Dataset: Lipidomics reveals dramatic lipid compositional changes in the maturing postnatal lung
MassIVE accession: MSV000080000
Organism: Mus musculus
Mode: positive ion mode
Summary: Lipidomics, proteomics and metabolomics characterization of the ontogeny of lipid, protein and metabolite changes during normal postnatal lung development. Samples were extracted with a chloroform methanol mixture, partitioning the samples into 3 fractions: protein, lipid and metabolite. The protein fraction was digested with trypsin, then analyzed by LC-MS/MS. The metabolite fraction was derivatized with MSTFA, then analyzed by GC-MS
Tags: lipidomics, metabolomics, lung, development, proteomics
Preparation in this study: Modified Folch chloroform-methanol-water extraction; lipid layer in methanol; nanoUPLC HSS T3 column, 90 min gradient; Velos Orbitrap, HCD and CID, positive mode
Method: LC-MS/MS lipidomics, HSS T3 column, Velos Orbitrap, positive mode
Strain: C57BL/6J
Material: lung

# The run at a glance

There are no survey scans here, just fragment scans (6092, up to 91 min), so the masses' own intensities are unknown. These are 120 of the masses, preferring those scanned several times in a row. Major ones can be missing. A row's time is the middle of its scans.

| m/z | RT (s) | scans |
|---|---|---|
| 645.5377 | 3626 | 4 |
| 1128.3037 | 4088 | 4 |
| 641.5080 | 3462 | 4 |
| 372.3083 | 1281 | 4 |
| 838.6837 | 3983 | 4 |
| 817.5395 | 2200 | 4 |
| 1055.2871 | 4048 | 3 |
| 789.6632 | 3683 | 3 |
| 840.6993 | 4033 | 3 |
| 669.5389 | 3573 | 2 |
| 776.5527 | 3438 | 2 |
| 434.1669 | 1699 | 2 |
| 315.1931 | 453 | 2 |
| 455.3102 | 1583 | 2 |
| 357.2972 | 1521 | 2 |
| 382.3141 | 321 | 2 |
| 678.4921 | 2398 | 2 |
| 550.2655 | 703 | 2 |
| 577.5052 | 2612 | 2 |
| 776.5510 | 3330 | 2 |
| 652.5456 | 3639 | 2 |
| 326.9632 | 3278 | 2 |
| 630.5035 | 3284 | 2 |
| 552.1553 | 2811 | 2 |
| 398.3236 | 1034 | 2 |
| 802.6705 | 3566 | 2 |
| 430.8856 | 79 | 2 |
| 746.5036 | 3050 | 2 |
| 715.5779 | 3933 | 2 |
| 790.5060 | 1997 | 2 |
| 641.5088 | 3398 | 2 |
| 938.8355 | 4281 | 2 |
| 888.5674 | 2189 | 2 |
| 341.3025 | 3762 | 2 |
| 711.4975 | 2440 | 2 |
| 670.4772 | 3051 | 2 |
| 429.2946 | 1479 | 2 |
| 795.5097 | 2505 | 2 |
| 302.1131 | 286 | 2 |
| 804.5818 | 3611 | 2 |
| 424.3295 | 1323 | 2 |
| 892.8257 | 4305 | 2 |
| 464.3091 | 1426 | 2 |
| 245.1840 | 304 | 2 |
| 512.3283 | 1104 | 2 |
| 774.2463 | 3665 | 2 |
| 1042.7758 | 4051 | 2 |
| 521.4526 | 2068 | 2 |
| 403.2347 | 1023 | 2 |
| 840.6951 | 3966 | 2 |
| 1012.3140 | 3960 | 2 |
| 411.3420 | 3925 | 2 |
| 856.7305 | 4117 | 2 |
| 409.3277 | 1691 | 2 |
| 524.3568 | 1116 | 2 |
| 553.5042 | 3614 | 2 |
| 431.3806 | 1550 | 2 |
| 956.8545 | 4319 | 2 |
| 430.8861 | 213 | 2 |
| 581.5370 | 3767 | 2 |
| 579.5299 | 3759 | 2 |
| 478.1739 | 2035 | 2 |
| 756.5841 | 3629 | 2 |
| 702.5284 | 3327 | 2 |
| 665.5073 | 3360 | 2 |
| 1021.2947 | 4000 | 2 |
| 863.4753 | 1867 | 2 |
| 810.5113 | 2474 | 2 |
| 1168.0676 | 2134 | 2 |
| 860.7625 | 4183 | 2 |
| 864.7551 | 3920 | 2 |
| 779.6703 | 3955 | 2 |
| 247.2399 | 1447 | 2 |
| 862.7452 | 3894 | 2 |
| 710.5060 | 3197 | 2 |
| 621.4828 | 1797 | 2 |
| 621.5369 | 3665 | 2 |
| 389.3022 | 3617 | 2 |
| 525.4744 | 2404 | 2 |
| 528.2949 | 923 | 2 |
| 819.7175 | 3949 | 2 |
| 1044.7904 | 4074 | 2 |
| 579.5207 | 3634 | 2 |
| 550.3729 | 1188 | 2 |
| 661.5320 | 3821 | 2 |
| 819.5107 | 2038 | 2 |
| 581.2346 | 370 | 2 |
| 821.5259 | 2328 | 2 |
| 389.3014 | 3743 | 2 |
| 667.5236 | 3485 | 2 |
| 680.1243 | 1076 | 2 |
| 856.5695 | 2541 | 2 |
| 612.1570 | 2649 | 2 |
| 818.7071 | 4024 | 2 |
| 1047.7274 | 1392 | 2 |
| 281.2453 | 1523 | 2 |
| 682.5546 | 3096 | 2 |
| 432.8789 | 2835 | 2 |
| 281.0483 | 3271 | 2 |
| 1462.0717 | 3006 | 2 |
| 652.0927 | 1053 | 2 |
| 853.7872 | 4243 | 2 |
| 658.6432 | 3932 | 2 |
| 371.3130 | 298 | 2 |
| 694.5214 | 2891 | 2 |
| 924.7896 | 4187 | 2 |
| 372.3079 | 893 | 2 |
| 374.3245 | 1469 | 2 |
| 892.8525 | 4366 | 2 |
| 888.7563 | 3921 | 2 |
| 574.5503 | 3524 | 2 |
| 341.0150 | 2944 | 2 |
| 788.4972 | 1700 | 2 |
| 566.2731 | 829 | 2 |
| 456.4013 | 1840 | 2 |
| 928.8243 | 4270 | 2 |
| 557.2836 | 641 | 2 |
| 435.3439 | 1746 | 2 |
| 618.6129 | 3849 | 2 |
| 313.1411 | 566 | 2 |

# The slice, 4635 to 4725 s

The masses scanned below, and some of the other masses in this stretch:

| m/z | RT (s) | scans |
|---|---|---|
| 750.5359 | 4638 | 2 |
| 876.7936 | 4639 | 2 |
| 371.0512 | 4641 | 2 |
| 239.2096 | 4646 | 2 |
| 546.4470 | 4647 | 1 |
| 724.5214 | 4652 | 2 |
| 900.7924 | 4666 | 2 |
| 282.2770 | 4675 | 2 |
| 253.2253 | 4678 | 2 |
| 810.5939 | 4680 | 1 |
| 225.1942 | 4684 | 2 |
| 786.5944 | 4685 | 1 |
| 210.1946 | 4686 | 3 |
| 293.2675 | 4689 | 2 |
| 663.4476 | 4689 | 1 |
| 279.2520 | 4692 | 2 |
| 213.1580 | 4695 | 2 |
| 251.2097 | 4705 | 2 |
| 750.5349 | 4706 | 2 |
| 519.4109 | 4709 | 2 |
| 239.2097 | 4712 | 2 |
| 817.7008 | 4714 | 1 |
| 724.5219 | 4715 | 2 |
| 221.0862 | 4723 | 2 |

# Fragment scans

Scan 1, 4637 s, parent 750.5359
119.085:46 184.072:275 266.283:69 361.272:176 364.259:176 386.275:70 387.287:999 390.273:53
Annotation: Ion formula C43H77NO7P+; adduct and structure open.
Assigned peaks: m/z 119.085 C9H11+; m/z 184.072 C5H15NO4P+; m/z 266.283 C18H36N+; m/z 361.272 C23H37O3+; m/z 364.259 C18H39NO4P+; m/z 387.287 C25H39O3+; m/z 390.273 C20H41NO4P+

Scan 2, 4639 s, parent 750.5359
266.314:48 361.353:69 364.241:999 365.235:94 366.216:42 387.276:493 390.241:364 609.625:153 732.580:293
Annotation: Ion formula C43H77NO7P+; adduct and structure open. This scan alone may not settle the call.

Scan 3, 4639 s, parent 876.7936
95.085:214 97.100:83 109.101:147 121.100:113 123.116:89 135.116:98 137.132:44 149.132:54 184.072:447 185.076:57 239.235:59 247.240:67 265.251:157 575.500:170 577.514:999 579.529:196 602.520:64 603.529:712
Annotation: Level 3: TG 52:2 | C55H102O6 | [M+NH4]+.
Assigned peaks: m/z 95.085 C7H11+; m/z 97.100 C7H13+; m/z 109.101 C8H13+; m/z 121.100 C9H13+; m/z 123.116 C9H15+; m/z 135.116 C10H15+; m/z 137.132 C10H17+; m/z 149.132 C11H17+; m/z 239.235 C16H31O+; m/z 247.240 C18H31+; m/z 265.251 C18H33O+; m/z 575.500 C37H67O4+; m/z 577.514 C37H69O4+; m/z 603.529 C39H71O4+

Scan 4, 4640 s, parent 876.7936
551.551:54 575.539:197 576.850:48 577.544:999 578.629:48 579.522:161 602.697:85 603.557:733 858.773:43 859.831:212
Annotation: Ion formula C55H106NO6+; adduct and structure open. This scan alone may not settle the call.

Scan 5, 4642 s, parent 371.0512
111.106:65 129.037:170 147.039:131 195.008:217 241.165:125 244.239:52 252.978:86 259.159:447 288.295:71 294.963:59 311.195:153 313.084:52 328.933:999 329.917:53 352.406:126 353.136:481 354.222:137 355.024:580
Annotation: Likely metal adduct ion. This scan alone may not settle the call.

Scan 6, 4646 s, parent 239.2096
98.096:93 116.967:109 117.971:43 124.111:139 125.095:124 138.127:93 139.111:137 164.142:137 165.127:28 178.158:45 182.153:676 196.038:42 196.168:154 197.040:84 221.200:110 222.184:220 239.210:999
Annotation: C14H27N2O+; most likely C14H26N2O as [M+H]+. No structure assigned.
Assigned peaks: m/z 98.096 C6H12N+; m/z 124.111 C8H14N+; m/z 125.095 C8H13O+; m/z 138.127 C9H16N+; m/z 139.111 C9H15O+; m/z 164.142 C11H18N+ loss of C3H9NO; m/z 165.127 C11H17O+ loss of C3H10N2; m/z 178.158 C12H20N+ loss of C2H7NO; m/z 182.153 C11H20NO+ loss of C3H7N; m/z 196.168 C12H22NO+ loss of C2H5N; m/z 221.200 C14H25N2+ loss of H2O; m/z 222.184 C14H24NO+ loss of NH3; m/z 239.210 precursor

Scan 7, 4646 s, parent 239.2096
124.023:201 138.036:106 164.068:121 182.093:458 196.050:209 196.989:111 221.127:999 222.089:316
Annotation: Ion formula C14H27N2O+; adduct and structure open. This scan alone may not settle the call. Some main peaks are unassigned, so the spectrum may be mixed.

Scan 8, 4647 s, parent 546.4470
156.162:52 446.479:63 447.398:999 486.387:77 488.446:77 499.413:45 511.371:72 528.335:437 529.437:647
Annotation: Ion formula probably C34H60NO4+.

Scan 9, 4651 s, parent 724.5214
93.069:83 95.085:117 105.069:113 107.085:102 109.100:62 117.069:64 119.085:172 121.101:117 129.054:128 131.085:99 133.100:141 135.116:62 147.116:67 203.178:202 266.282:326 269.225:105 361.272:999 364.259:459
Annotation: Ion formula C41H75NO7P+; adduct and structure open.
Assigned peaks: m/z 93.069 C7H9+; m/z 95.085 C7H11+; m/z 105.069 C8H9+; m/z 107.085 C8H11+; m/z 109.100 C8H13+; m/z 117.069 C9H9+; m/z 119.085 C9H11+; m/z 121.101 C9H13+; m/z 129.054 C6H9O3+; m/z 131.085 C10H11+; m/z 133.100 C10H13+; m/z 135.116 C10H15+; m/z 147.116 C11H15+; m/z 203.178 C15H23+; m/z 266.282 C18H36N+; m/z 269.225 C20H29+; m/z 361.272 C23H37O3+; m/z 364.259 C18H39NO4P+

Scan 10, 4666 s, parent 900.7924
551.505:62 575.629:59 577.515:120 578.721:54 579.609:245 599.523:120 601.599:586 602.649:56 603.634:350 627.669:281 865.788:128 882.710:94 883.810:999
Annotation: Ion formula probably C57H106NO6+.

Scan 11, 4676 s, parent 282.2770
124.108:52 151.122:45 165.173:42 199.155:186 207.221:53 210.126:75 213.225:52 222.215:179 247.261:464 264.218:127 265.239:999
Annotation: Ion formula probably C18H36NO+.

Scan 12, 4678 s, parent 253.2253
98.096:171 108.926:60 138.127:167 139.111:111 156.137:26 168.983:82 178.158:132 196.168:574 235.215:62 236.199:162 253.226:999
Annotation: Ion formula C15H29N2O+; adduct and structure open.
Assigned peaks: m/z 98.096 C6H12N+; m/z 138.127 C9H16N+; m/z 139.111 C9H15O+; m/z 156.137 C9H18NO+ loss of C6H11N; m/z 178.158 C12H20N+ loss of C3H9NO; m/z 196.168 C12H22NO+ loss of C3H7N; m/z 235.215 C15H27N2+ loss of H2O; m/z 236.199 C15H26NO+ loss of NH3; m/z 253.226 precursor

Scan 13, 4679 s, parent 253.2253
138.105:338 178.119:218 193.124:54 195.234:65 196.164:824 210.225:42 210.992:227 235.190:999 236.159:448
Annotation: Ion formula C15H29N2O+; adduct and structure open. This scan alone may not settle the call. Some main peaks are unassigned, so the spectrum may be mixed.

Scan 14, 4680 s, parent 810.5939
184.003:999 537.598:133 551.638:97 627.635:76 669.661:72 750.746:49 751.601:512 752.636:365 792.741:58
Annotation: Ion formula probably C46H85NO8P+.

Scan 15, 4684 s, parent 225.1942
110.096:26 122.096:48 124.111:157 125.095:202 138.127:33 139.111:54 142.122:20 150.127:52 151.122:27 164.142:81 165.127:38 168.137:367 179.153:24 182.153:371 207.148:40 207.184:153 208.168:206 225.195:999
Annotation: C13H25N2O+; most likely C13H24N2O as [M+H]+. No structure assigned.
Assigned peaks: m/z 110.096 C7H12N+; m/z 122.096 C8H12N+; m/z 124.111 C8H14N+; m/z 125.095 C8H13O+; m/z 138.127 C9H16N+ loss of C4H9NO; m/z 139.111 C9H15O+ loss of C4H10N2; m/z 142.122 C8H16NO+ loss of C5H9N; m/z 150.127 C10H16N+ loss of C3H9NO; m/z 151.122 C9H15N2+ loss of C4H10O; m/z 164.142 C11H18N+ loss of C2H7NO; m/z 165.127 C11H17O+ loss of C2H8N2; m/z 168.137 C10H18NO+ loss of C3H7N; m/z 179.153 C11H19N2+ loss of C2H6O; m/z 182.153 C11H20NO+ loss of C2H5N; m/z 207.184 C13H23N2+ loss of H2O; m/z 208.168 C13H22NO+ loss of NH3; m/z 225.195 precursor

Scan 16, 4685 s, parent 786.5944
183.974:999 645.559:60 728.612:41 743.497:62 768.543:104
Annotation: Ion formula probably C44H85NO8P+. Some main peaks are unassigned, so the spectrum may be mixed.

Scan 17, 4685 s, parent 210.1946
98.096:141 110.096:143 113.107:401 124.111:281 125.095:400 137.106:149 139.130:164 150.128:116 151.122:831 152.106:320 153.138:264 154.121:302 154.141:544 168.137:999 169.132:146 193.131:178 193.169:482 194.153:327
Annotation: Ion formula C12H24N3+; adduct and structure open. This scan alone may not settle the call.

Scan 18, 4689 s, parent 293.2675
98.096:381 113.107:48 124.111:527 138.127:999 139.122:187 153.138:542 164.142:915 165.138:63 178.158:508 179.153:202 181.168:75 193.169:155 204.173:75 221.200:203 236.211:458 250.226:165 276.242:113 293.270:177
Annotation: C17H33N4+; most likely C17H32N4 as [M+H]+. No structure assigned.
Assigned peaks: m/z 98.096 C6H12N+; m/z 113.107 C6H13N2+; m/z 124.111 C8H14N+; m/z 138.127 C9H16N+; m/z 139.122 C8H15N2+; m/z 153.138 C9H17N2+; m/z 164.142 C11H18N+; m/z 165.138 C10H17N2+; m/z 178.158 C12H20N+; m/z 179.153 C11H19N2+; m/z 181.168 C11H21N2+; m/z 193.169 C12H21N2+; m/z 204.173 C14H22N+ loss of C3H11N3; m/z 221.200 C14H25N2+ loss of C3H8N2; m/z 236.211 C14H26N3+ loss of C3H7N; m/z 250.226 C15H28N3+ loss of C2H5N; m/z 276.242 C17H30N3+ loss of NH3; m/z 293.270 precursor

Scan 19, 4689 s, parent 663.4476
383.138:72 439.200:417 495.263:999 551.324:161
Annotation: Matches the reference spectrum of Tris(2,4-di-tert-butylphenyl)phosphate. Formula C42H63O4P, ion [M+H]+, structure C(C)(C)(C)c1ccc(OP(=O)(Oc2ccc(C(C)(C)C)cc2C(C)(C)C)Oc2ccc(C(C)(C)C)cc2C(C)(C)C)c(C(C)(C)C)c1. Regioisomers cannot be ruled out by MS2.
Assigned peaks: m/z 383.138 C22H24O4P+; m/z 439.200 C26H32O4P+; m/z 495.263 C30H40O4P+; m/z 551.324 C34H48O4P+

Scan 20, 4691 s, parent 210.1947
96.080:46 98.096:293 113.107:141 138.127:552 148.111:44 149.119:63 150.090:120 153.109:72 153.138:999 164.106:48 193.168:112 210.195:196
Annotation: C12H24N3+; most likely C12H23N3 as [M+H]+. No structure assigned.
Assigned peaks: m/z 96.080 C6H10N+; m/z 98.096 C6H12N+; m/z 113.107 C6H13N2+ loss of C6H11N; m/z 138.127 C9H16N+ loss of C3H8N2; m/z 153.138 C9H17N2+ loss of C3H7N; m/z 193.168 C12H21N2+ loss of NH3; m/z 210.195 precursor

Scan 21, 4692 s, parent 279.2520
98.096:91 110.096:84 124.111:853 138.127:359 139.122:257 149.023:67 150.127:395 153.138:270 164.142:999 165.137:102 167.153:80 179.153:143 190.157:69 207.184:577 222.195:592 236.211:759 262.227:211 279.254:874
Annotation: C16H31N4+; most likely C16H30N4 as [M+H]+. No structure assigned.
Assigned peaks: m/z 98.096 C6H12N+; m/z 110.096 C7H12N+; m/z 124.111 C8H14N+; m/z 138.127 C9H16N+; m/z 139.122 C8H15N2+; m/z 150.127 C10H16N+; m/z 153.138 C9H17N2+; m/z 164.142 C11H18N+; m/z 165.137 C10H17N2+; m/z 167.153 C10H19N2+; m/z 179.153 C11H19N2+; m/z 190.157 C13H20N+ loss of C3H11N3; m/z 207.184 C13H23N2+ loss of C3H8N2; m/z 222.195 C13H24N3+ loss of C3H7N; m/z 236.211 C14H26N3+ loss of C2H5N; m/z 262.227 C16H28N3+ loss of NH3; m/z 279.254 precursor

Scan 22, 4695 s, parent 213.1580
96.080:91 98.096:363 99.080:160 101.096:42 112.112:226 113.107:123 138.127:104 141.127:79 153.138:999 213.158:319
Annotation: Ion formula C11H21N2O2+; adduct and structure open.
Assigned peaks: m/z 96.080 C6H10N+; m/z 98.096 C6H12N+; m/z 99.080 C6H11O+; m/z 101.096 C6H13O+; m/z 112.112 C7H14N+; m/z 113.107 C6H13N2+; m/z 138.127 C9H16N+ loss of C2H5NO2; m/z 141.127 C9H17O+ loss of C2H4N2O; m/z 153.138 C9H17N2+ loss of C2H4O2; m/z 213.158 precursor

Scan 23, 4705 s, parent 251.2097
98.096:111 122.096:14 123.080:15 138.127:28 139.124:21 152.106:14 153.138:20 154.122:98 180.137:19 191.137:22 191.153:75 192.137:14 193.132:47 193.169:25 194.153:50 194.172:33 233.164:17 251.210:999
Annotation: Formula only (level 4): C15H26N2O, [M+H]+.
Assigned peaks: m/z 98.096 C6H12N+; m/z 122.096 C8H12N+; m/z 123.080 C8H11O+; m/z 138.127 C9H16N+; m/z 152.106 C9H14NO+ loss of C6H13N; m/z 153.138 C9H17N2+ loss of C6H10O; m/z 154.122 C9H16NO+ loss of C6H11N; m/z 180.137 C11H18NO+ loss of C4H9N; m/z 191.153 C12H19N2+ loss of C3H8O; m/z 192.137 C12H18NO+ loss of C3H9N; m/z 193.132 C11H17N2O+ loss of C4H10; m/z 193.169 C12H21N2+ loss of C3H6O; m/z 194.153 C12H20NO+ loss of C3H7N; m/z 251.210 precursor

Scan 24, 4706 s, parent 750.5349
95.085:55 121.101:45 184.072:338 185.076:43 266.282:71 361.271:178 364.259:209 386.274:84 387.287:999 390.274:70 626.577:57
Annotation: Ion formula C43H77NO7P+; adduct and structure open. Class: Glycerophospholipids.
Assigned peaks: m/z 95.085 C7H11+; m/z 121.101 C9H13+; m/z 184.072 C5H15NO4P+; m/z 266.282 C18H36N+; m/z 361.271 C23H37O3+; m/z 364.259 C18H39NO4P+; m/z 387.287 C25H39O3+; m/z 390.274 C20H41NO4P+

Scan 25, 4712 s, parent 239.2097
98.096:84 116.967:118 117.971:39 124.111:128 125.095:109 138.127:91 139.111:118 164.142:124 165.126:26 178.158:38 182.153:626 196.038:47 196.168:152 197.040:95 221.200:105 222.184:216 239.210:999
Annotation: C14H27N2O+; most likely C14H26N2O as [M+H]+. No structure assigned.
Assigned peaks: m/z 98.096 C6H12N+; m/z 124.111 C8H14N+; m/z 125.095 C8H13O+; m/z 138.127 C9H16N+; m/z 139.111 C9H15O+; m/z 164.142 C11H18N+ loss of C3H9NO; m/z 165.126 C11H17O+ loss of C3H10N2; m/z 178.158 C12H20N+ loss of C2H7NO; m/z 182.153 C11H20NO+ loss of C3H7N; m/z 196.168 C12H22NO+ loss of C2H5N; m/z 221.200 C14H25N2+ loss of H2O; m/z 222.184 C14H24NO+ loss of NH3; m/z 239.210 precursor

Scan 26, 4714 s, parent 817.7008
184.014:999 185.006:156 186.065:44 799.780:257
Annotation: Ion formula probably C47H96N2O6P+. The selected precursor is its M+2 isotope peak.

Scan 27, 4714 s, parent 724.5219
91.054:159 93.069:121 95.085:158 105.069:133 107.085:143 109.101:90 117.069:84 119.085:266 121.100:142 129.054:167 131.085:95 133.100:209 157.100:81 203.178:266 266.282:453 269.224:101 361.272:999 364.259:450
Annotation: Ion formula C41H75NO7P+; adduct and structure open.
Assigned peaks: m/z 91.054 C7H7+; m/z 93.069 C7H9+; m/z 95.085 C7H11+; m/z 105.069 C8H9+; m/z 107.085 C8H11+; m/z 109.101 C8H13+; m/z 117.069 C9H9+; m/z 119.085 C9H11+; m/z 121.100 C9H13+; m/z 129.054 C6H9O3+; m/z 131.085 C10H11+; m/z 133.100 C10H13+; m/z 157.100 C12H13+; m/z 203.178 C15H23+; m/z 266.282 C18H36N+; m/z 361.272 C23H37O3+; m/z 364.259 C18H39NO4P+

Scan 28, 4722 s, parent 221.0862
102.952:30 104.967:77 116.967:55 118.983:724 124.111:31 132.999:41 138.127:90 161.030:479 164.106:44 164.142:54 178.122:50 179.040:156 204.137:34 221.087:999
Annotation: Neutral losses: C3H6 to 179.040.

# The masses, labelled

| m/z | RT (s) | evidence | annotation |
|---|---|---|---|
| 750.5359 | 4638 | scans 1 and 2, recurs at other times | C43H77NO7P+ (perhaps background, or a peak's tail) |
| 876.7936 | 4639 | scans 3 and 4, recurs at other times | TG 52:2, C55H102O6 [M+NH4]+ (perhaps background, or a peak's tail) |
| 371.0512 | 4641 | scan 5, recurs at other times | probably a metal adduct ion (perhaps background, or a peak's tail) |
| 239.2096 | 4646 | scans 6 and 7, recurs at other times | probably C14H26N2O [M+H]+ (perhaps background, or a peak's tail) |
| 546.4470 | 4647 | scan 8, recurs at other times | tentatively C34H60NO4+ (perhaps background, or a peak's tail) |
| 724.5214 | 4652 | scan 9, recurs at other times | C41H75NO7P+ (perhaps background, or a peak's tail) |
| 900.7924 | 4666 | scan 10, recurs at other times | tentatively C57H106NO6+ (perhaps background, or a peak's tail) |
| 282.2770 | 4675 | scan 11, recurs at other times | tentatively C18H36NO+ (perhaps background, or a peak's tail) |
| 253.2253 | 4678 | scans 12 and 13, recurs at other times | C15H29N2O+ (perhaps background, or a peak's tail) |
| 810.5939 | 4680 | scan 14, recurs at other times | tentatively C46H85NO8P+ (perhaps background, or a peak's tail) |
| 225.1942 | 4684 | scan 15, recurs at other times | probably C13H24N2O [M+H]+ (perhaps background, or a peak's tail) |
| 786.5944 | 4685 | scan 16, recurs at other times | tentatively C44H85NO8P+ (the spectrum may be mixed) (perhaps background, or a peak's tail) |
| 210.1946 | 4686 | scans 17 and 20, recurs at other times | probably C12H23N3 [M+H]+ (perhaps background, or a peak's tail) |
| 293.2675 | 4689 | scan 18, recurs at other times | probably C17H32N4 [M+H]+ (perhaps background, or a peak's tail) |
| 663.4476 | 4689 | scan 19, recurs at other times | putatively Tris(2,4-di-tert-butylphenyl)phosphate, C42H63O4P [M+H]+, usually a lab contaminant (perhaps background, or a peak's tail) |
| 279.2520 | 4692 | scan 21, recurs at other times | probably C16H30N4 [M+H]+ (perhaps background, or a peak's tail) |
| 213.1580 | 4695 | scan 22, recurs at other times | C11H21N2O2+ (perhaps background, or a peak's tail) |
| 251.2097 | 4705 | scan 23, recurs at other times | probably C15H26N2O [M+H]+ (perhaps background, or a peak's tail) |
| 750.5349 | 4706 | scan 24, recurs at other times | C43H77NO7P+ (perhaps background, or a peak's tail) |
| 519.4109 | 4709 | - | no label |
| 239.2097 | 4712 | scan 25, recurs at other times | probably C14H26N2O [M+H]+ (perhaps background, or a peak's tail) |
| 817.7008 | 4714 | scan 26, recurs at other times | perhaps an isotope peak of C47H96N2O6P+ (perhaps background, or a peak's tail) |
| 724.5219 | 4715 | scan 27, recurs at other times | C41H75NO7P+ (perhaps background, or a peak's tail) |
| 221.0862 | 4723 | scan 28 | no label |